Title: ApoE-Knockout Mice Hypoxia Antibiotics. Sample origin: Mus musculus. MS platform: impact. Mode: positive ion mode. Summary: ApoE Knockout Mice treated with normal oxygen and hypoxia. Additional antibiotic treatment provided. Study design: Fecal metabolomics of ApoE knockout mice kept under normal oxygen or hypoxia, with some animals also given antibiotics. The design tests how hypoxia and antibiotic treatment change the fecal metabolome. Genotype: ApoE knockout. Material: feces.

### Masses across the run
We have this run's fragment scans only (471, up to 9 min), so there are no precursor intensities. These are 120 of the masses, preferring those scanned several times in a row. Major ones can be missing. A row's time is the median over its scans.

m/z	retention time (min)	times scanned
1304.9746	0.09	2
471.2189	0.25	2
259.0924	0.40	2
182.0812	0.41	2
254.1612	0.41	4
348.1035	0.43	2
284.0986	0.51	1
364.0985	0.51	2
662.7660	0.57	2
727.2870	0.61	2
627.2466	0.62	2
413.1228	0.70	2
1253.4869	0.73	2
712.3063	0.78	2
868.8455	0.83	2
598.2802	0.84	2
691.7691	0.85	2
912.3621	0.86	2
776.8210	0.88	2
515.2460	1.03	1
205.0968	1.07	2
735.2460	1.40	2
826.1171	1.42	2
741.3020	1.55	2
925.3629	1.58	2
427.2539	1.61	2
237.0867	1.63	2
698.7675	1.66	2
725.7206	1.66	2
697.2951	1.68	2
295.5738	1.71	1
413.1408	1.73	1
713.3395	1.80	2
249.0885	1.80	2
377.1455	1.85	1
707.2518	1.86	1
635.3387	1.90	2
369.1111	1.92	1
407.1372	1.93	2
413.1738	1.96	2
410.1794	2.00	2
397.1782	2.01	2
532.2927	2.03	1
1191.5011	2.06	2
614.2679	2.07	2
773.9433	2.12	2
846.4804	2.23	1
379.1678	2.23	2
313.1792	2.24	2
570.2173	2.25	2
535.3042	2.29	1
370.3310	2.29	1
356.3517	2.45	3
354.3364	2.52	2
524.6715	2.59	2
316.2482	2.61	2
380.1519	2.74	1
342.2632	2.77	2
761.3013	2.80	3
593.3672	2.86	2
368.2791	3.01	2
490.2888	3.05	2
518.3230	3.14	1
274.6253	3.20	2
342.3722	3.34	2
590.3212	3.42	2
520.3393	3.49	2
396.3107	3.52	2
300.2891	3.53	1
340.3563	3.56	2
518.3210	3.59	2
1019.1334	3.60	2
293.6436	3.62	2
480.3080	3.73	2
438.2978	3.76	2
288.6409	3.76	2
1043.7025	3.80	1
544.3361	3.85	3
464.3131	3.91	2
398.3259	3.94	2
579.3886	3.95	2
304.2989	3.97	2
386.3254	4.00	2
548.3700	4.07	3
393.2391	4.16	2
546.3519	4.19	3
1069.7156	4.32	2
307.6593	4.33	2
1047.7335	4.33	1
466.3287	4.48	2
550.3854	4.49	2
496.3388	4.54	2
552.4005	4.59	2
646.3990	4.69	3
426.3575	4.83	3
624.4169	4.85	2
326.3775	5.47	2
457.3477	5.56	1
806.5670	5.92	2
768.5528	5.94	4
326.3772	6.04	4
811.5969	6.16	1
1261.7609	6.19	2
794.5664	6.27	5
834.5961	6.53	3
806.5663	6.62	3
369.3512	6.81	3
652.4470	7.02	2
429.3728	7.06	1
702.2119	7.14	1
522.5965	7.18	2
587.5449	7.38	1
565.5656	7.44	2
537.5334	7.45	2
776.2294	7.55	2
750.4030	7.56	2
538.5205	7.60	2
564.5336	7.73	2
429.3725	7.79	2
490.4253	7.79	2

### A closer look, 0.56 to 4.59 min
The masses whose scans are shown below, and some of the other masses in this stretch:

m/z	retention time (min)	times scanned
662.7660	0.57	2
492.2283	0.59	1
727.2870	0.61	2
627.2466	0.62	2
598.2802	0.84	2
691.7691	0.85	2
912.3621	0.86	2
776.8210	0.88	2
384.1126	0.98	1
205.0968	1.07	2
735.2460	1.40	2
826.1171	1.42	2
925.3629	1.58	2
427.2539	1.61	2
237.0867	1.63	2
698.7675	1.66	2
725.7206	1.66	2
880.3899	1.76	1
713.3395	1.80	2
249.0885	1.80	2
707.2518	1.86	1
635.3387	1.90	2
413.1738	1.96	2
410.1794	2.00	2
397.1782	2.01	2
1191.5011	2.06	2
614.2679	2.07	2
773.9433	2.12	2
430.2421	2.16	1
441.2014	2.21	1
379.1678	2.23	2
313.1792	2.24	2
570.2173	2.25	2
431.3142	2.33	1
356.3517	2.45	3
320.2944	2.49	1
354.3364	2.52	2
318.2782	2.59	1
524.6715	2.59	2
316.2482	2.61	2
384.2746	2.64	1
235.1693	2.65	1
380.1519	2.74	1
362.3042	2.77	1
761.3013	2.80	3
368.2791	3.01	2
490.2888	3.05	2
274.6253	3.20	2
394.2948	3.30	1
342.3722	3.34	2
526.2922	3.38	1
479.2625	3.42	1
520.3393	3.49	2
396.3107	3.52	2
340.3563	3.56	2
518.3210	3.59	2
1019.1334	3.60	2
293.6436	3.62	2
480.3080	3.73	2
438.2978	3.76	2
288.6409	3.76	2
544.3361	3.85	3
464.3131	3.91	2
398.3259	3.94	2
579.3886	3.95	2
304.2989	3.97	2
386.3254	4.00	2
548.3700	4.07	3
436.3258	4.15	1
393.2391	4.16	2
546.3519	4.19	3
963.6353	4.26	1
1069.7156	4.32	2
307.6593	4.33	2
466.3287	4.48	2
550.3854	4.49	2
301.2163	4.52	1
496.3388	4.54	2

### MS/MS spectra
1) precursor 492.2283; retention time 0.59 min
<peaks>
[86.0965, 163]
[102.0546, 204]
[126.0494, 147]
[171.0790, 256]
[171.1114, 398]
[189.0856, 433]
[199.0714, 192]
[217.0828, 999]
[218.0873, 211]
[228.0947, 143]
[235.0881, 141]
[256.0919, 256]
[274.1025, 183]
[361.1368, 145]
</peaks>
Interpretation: Likely formula C19H33N5O10 ([M+H]+, ion C19H34N5O10+). Estimated probability 0.94. Likely class: Polypeptides.
Fragment ions: 86.0965 = C5H12N+ | 102.0546 = C4H8NO2+ | 171.0790 = C10H9N3+• | 199.0714 = C8H11N2O4+ | 256.0919 = C10H14N3O5+ | 274.1025 = C10H16N3O6+

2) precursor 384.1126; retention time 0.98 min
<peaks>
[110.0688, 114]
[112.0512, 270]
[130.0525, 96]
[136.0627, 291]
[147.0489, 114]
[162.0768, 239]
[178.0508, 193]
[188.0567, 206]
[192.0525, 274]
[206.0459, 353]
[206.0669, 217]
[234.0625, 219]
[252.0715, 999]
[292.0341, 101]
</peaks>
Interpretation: [M+H]+ of C14H17N5O8, probably S-N6-succinyladenosine, O=C(O)CC(Nc1ncnc2c1ncn2C1OC(CO)C(O)C1O)C(=O)O. A better scan would help confirm this. Estimated probability 0.74.
Fragment ions: 112.0512 = C4H6N3O+ | 136.0627 = C7H8N2O+• | 162.0768 = C7H8N5+ | 188.0567 = C8H6N5O+ | 192.0525 = C9H8N2O3+• | 206.0669 = C8H8N5O2+ | 234.0625 = C9H8N5O3+
Candidates for C14H17N5O8 [M+H]+, with the chance of each: S-N6-succinyladenosine, O=C(O)CC(Nc1ncnc2c1ncn2C1OC(CO)C(O)C1O)C(=O)O: 0.74 | something else: 0.26

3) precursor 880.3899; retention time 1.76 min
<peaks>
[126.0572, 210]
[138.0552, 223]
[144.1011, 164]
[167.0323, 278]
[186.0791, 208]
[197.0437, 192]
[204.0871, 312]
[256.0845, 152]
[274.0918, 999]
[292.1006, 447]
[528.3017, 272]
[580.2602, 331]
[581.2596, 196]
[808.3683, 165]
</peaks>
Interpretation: Low-mass fragments fit 138.0552 C7H8NO2+. Formula: undetermined. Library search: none.

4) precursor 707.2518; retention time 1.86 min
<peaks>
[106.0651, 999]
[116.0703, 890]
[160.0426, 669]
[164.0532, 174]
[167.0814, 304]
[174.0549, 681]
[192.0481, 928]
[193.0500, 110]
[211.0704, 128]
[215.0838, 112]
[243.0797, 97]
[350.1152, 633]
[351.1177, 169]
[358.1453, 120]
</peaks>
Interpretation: Low-mass fragments fit 167.0814 C8H11N2O2+, 116.0703 C5H10NO2+, 106.0651 C7H8N+. Formula: undetermined. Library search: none.

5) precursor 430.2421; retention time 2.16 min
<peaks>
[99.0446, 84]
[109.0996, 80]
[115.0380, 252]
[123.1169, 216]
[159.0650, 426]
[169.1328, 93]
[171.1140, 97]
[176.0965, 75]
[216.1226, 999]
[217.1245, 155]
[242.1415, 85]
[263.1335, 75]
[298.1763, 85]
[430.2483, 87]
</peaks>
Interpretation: Ion formula probably C21H36NO8+. A better scan would help confirm this. Estimated probability 0.74.
Fragment ions: 99.0446 = C5H7O2+ | 115.0380 = C5H7O3+ | 123.1169 = C9H15+ | 159.0650 = C7H11O4+ | 216.1226 = C10H18NO4+

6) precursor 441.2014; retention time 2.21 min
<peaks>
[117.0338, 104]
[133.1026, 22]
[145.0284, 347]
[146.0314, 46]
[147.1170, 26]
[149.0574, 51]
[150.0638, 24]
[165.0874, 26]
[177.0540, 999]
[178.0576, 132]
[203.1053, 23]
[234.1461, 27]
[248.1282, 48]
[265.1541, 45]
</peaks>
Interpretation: [M+H]+ of C24H28N2O6, probably Diferuloyl putrescine, COc1cc(C=CC(=O)NCCCCNC(=O)C=Cc2ccc(O)c(OC)c2)ccc1O. Estimated probability 0.90. Likely class: Cinnamic acids and derivatives.
Fragment ions: 117.0338 = C8H5O+ | 145.0284 = C9H5O2+ | 177.0540 = C10H9O3+ feruloyl acylium | 248.1282 = C14H18NO3+ from *CCCCNC(=O)C=Cc1ccc(O)c(OC)c1 | 265.1541 = C14H21N2O3+ from *NCCCCNC(=O)C=Cc1ccc(O)c(OC)c1
Candidates for C24H28N2O6 [M+H]+, with the chance of each: Diferuloyl putrescine, COc1cc(C=CC(=O)NCCCCNC(=O)C=Cc2ccc(O)c(OC)c2)ccc1O: 0.90 | something else: 0.10

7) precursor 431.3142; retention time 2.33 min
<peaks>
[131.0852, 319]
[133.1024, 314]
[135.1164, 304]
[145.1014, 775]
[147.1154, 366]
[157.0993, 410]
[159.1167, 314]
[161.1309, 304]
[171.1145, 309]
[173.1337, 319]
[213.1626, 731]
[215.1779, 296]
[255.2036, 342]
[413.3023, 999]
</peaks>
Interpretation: [M+H-2H2O]+ of C27H46O6; probably CC(CCCC(CO)C(=O)O)C1CCC2C3C(O)CC4CC(O)CCC4(C)C3CC(O)C12C or a near isomer.

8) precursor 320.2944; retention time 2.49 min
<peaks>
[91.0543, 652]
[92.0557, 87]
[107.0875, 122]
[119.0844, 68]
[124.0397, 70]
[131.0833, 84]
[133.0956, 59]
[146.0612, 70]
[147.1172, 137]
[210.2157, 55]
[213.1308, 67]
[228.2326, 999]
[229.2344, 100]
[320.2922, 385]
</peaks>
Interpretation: Likely formula C21H37NO ([M+H]+, ion C21H38NO+). Estimated probability 0.77. Likely class: Benzene and substituted derivatives.
Fragment ions: 91.0543 = C7H7+ | 119.0844 = C9H11+ | 147.1172 = C11H15+ | 228.2326 = C14H30NO+ loss of C7H8 | 320.2922 = C21H38NO+ precursor

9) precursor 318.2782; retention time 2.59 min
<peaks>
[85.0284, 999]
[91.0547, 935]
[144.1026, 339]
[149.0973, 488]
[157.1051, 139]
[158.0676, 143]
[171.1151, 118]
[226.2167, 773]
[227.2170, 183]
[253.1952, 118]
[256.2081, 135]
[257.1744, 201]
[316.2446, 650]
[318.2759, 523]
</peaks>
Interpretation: Low-mass fragments fit 91.0547 C7H7+, 85.0284 C4H5O2+. Formula: undetermined. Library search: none.

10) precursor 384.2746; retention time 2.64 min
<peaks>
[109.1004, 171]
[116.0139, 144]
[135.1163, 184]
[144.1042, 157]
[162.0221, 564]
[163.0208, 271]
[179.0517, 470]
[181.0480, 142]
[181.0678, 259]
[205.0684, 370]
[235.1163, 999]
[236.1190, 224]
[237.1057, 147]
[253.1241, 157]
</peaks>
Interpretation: Ion formula probably C21H38NO5+. Some main peaks are unassigned, so the spectrum may be mixed.

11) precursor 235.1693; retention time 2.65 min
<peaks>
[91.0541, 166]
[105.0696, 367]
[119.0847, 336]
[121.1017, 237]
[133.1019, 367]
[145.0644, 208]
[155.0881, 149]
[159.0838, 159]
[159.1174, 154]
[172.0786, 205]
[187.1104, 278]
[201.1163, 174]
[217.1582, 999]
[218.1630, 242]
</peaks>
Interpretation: Likely formula C15H22O2 ([M+H]+, ion C15H23O2+). Estimated probability 0.73.
Fragment ions: 91.0541 = C7H7+ | 105.0696 = C8H9+ | 119.0847 = C9H11+ | 121.1017 = C9H13+ | 133.1019 = C10H13+ | 159.1174 = C12H15+ loss of C3H8O2 | 217.1582 = C15H21O+ loss of H2O

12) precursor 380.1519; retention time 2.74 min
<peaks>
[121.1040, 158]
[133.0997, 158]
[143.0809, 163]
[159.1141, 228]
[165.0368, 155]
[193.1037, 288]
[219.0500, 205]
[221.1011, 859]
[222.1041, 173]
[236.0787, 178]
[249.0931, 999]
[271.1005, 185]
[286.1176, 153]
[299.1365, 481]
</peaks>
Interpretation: Ion formula probably C19H26NO5S+.

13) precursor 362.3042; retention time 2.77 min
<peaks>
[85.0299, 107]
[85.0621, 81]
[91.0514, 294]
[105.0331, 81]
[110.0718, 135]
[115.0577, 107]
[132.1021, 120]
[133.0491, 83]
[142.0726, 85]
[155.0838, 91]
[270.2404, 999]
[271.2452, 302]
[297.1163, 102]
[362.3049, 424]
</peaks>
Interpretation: Ion formula probably C23H40NO2+.

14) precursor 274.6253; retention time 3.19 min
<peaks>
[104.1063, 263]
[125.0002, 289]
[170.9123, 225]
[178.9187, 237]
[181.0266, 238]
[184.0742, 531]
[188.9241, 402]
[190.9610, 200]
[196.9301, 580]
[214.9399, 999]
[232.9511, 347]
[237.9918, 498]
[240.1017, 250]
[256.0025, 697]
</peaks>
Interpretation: Formula: undetermined. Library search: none.

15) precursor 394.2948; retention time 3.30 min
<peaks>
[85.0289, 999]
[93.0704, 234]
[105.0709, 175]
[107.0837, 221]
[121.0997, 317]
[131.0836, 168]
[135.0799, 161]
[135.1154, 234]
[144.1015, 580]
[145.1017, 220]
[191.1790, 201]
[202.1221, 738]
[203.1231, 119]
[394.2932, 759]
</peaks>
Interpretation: The ion is C23H40NO4+. Estimated probability 1.00. Likely class: Fatty Acyls.
Fragment ions: 85.0289 = C4H5O2+ | 93.0704 = C7H9+ | 135.0799 = C9H11O+ | 144.1015 = C7H14NO2+ | 145.1017 = C11H13+ | 191.1790 = C14H23+ | 202.1221 = C13H16NO+ | 394.2932 = C23H40NO4+ precursor

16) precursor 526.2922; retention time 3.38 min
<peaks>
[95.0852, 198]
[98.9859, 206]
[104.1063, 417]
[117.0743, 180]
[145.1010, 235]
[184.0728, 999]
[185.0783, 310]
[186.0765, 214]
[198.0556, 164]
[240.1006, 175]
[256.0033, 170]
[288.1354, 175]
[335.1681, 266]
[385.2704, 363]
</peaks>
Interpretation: Ion formula probably C27H45NO7P+.

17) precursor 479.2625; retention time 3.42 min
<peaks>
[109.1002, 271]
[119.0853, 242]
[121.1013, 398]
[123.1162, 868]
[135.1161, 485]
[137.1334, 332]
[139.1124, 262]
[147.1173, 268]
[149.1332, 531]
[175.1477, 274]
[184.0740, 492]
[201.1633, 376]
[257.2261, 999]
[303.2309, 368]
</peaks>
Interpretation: Losses from the precursor: C6H8O6 to 303.2309. Low-mass fragments fit 147.1173 C11H15+, 135.1161 C10H15+, 123.1162 C9H15+, 121.1013 C9H13+, 119.0853 C9H11+, 109.1002 C8H13+. Formula: undetermined. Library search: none.

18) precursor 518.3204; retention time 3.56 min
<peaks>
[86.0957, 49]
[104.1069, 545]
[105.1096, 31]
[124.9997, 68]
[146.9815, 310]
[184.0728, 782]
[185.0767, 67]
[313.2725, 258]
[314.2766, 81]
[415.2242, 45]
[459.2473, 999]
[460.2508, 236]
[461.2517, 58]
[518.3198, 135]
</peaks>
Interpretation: C24H50NO7P, [M+Na]+: LPC 16:0 or an isomer (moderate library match). (lysophosphatidylcholine).
Fragment ions: 86.0957 = C5H12N+ | 104.1069 = C5H14NO+ | 146.9815 = C2H5NaO4P+ | 313.2725 = C19H37O3+ | 459.2473 = C21H41NaO7P+ loss of C3H9N | 518.3198 = C24H50NNaO7P+ precursor

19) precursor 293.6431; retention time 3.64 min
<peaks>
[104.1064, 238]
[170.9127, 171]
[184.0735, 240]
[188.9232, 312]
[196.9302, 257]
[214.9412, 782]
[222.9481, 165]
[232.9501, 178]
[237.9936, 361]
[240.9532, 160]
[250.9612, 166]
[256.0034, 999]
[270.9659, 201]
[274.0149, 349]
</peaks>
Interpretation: Formula: undetermined. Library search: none.

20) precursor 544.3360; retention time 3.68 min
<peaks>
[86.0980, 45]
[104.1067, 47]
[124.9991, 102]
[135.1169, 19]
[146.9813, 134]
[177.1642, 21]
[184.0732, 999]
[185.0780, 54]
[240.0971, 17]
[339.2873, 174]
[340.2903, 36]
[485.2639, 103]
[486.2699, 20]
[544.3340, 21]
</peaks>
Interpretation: The ion is C26H52NNaO7P+. Estimated probability 0.95. Likely class: Glycerophospholipids.
Fragment ions: 104.1067 = C5H14NO+ | 146.9813 = C2H5NaO4P+ | 485.2639 = C23H43NaO7P+ loss of C3H9N | 544.3340 = C26H52NNaO7P+ precursor

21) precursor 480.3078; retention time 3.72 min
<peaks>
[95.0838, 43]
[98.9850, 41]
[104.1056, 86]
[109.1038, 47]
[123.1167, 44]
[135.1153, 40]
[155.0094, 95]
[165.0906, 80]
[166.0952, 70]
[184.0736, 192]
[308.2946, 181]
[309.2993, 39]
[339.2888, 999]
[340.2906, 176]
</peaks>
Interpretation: The ion is C23H47NO7P+. Estimated probability 1.00. Likely class: Glycerophospholipids.
Fragment ions: 98.9850 = H4O4P+ | 123.1167 = C9H15+ | 155.0094 = C3H8O5P+ | 165.0906 = C10H13O2+ | 184.0736 = C5H15NO4P+ | 308.2946 = C20H38NO+ | 339.2888 = C21H39O3+

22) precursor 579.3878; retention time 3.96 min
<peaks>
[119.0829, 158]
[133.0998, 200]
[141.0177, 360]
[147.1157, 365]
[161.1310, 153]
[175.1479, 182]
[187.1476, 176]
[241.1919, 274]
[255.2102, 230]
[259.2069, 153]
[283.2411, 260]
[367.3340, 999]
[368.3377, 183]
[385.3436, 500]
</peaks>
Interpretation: The ion is C33H55O8+. Estimated probability 0.99. Likely class: Steroids and steroid derivatives.
Fragment ions: 141.0177 = C6H5O4+ | 147.1157 = C11H15+ | 175.1479 = C13H19+ | 187.1476 = C14H19+ | 255.2102 = C19H27+ | 283.2411 = C21H31+ | 367.3340 = C27H43+

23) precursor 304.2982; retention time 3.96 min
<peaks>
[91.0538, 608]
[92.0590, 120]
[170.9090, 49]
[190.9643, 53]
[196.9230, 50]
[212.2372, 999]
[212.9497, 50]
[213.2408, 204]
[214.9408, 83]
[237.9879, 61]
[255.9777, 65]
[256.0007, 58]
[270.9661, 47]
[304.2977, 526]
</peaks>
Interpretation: [M]+ of C21H38N; a weak lead is Benzododecinium, CCCCCCCCCCCC[N+](C)(C)Cc1ccccc1 or something close to it. Estimated probability 0.58. Likely class: Benzene and substituted derivatives.
Fragment ions: 91.0538 = C7H7+ | 212.2372 = C14H30N+ loss of C7H8 | 304.2977 = C21H38N+ precursor

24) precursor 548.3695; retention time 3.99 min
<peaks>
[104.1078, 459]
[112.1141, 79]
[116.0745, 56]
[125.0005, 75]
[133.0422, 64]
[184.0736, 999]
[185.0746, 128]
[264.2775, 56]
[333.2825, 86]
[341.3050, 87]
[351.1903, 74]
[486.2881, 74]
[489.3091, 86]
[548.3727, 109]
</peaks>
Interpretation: Fragments are those of a lysophosphatidylcholine. Mass fits LPC 20:2, C28H54NO7P, as [M+H]+.
Fragment ions: 104.1078 = C5H14NO+ | 125.0005 = C2H6O4P+ | 184.0736 = C5H15NO4P+ | 341.3050 = C21H41O3+ | 548.3727 = C28H55NO7P+ precursor

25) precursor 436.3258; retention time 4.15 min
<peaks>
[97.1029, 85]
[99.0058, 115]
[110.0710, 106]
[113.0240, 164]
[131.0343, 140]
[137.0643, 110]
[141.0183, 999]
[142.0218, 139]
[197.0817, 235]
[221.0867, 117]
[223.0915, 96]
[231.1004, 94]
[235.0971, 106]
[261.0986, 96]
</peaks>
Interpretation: Ion formula probably C22H46NO7+. Estimated probability 0.56.
Fragment ions: 113.0240 = C5H5O3+ | 131.0343 = C5H7O4+ | 141.0183 = C6H5O4+
Candidates for C22H42O7 [M+NH4]+, with the chance of each: CCCCCCCCCCCC(=O)OCC1OC(OCCCC)C(O)C(O)C1O: 0.09 | Pglcua, CCCCCCCCCCCCCCCCOC1OC(C(=O)O)C(O)C(O)C1O: 0.07 | CCCCCCCCOC(=O)C1OC(OCCCCCCCC)C(O)C(O)C1O: 0.05 | CCCCCCCCCCCCCCCCOC(=O)C1OC(O)C(O)C(O)C1O: 0.05 | CCCCCCCCOC(=O)C(O)C1OC(OCCCCCCCC)C(O)C1O: 0.03 | something else: 0.71

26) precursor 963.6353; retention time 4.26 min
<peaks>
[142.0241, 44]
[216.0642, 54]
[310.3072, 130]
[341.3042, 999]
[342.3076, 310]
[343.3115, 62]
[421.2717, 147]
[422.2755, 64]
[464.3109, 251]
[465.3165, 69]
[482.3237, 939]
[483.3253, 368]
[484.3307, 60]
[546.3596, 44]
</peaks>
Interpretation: The ion is C46H97N2O14P2+. Estimated probability 0.95. Likely class: Glycerophospholipids.
Fragment ions: 216.0642 = C12H10NO3+ | 341.3042 = C21H41O3+ | 464.3109 = C23H47NO6P+

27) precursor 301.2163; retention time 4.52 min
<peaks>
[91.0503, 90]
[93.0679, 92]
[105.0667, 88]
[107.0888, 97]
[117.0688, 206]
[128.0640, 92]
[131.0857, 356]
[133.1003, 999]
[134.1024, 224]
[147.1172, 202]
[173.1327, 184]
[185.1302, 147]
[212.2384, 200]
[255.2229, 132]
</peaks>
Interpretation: The ion is C20H29O2+. Estimated probability 0.99.
Fragment ions: 117.0688 = C9H9+ | 131.0857 = C10H11+ | 133.1003 = C10H13+ | 147.1172 = C11H15+ | 173.1327 = C13H17+

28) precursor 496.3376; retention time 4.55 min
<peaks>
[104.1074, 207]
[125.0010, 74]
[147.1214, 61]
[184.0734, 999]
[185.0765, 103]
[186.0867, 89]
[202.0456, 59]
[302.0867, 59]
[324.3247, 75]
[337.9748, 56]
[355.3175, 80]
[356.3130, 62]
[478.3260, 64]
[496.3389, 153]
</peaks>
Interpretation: Ion formula probably C24H51NO7P+. Estimated probability 0.89. Likely class: Glycerophospholipids.
Fragment ions: 104.1074 = C5H14NO+ | 184.0734 = C5H15NO4P+ | 324.3247 = C21H42NO+ | 496.3389 = C24H51NO7P+ precursor

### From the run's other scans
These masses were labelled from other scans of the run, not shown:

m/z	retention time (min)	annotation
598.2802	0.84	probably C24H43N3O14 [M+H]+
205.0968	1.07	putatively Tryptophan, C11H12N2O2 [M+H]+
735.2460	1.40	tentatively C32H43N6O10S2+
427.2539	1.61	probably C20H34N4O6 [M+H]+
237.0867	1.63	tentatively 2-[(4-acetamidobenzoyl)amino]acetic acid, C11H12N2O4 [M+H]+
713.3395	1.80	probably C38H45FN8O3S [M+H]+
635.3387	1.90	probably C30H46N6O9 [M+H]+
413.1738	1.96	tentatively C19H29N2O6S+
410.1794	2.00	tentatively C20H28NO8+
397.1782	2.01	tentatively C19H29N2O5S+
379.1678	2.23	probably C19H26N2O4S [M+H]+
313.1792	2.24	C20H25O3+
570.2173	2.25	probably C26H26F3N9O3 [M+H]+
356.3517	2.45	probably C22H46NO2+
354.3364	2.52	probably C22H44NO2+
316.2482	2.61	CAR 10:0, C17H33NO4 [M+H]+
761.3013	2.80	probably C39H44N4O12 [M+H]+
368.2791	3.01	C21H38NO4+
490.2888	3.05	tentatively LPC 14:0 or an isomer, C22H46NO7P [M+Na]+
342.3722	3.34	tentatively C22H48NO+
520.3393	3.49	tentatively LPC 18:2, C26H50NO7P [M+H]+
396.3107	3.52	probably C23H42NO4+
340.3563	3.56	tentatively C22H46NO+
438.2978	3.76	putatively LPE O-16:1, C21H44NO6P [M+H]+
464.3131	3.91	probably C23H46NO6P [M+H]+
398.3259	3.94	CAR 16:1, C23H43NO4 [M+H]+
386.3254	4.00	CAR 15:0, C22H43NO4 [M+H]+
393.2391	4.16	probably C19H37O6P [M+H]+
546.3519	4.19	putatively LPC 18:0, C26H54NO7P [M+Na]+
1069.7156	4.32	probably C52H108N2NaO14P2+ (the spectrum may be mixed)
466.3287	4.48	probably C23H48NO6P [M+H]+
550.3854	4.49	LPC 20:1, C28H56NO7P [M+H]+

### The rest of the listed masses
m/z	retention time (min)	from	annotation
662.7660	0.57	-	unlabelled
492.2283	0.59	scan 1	probably C19H33N5O10 [M+H]+
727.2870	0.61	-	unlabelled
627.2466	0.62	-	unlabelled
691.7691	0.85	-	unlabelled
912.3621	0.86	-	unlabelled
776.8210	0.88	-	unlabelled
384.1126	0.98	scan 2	likely S-N6-succinyladenosine, C14H17N5O8 [M+H]+
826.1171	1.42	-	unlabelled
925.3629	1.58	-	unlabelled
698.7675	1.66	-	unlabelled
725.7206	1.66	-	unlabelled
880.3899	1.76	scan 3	unlabelled
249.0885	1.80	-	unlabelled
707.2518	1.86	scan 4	unlabelled
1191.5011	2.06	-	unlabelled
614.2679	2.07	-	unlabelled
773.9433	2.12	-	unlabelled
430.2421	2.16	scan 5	tentatively C21H36NO8+
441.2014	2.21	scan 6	likely Diferuloyl putrescine, C24H28N2O6 [M+H]+
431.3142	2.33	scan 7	likely CC(CCCC(CO)C(=O)O)C1CCC2C3C(O)CC4CC(O)CCC4(C)C3CC(O)C12C or an isomer, C27H46O6 [M+H-2H2O]+
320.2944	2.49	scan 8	probably C21H37NO [M+H]+
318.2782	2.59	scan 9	unlabelled
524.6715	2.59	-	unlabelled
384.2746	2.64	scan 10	tentatively C21H38NO5+ (the spectrum may be mixed)
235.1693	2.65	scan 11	probably C15H22O2 [M+H]+
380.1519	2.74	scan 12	tentatively C19H26NO5S+
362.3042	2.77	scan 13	tentatively C23H40NO2+
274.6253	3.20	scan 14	unlabelled
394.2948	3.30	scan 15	C23H40NO4+
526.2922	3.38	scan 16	tentatively C27H45NO7P+
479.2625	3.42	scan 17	unlabelled
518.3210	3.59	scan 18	tentatively LPC 16:0 or an isomer, C24H50NO7P [M+Na]+
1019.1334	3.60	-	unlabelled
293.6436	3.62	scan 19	unlabelled
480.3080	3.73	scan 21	C23H47NO7P+
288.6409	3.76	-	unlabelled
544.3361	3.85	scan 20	C26H52NNaO7P+
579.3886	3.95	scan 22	C33H55O8+
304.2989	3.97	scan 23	tentatively Benzododecinium or an isomer, C21H38N [M]+, usually a lab contaminant
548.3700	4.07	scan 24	LPC 20:2, C28H54NO7P [M+H]+
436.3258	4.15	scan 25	tentatively C22H46NO7+
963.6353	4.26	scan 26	C46H97N2O14P2+
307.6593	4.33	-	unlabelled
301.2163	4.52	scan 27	C20H29O2+
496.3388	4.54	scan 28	tentatively C24H51NO7P+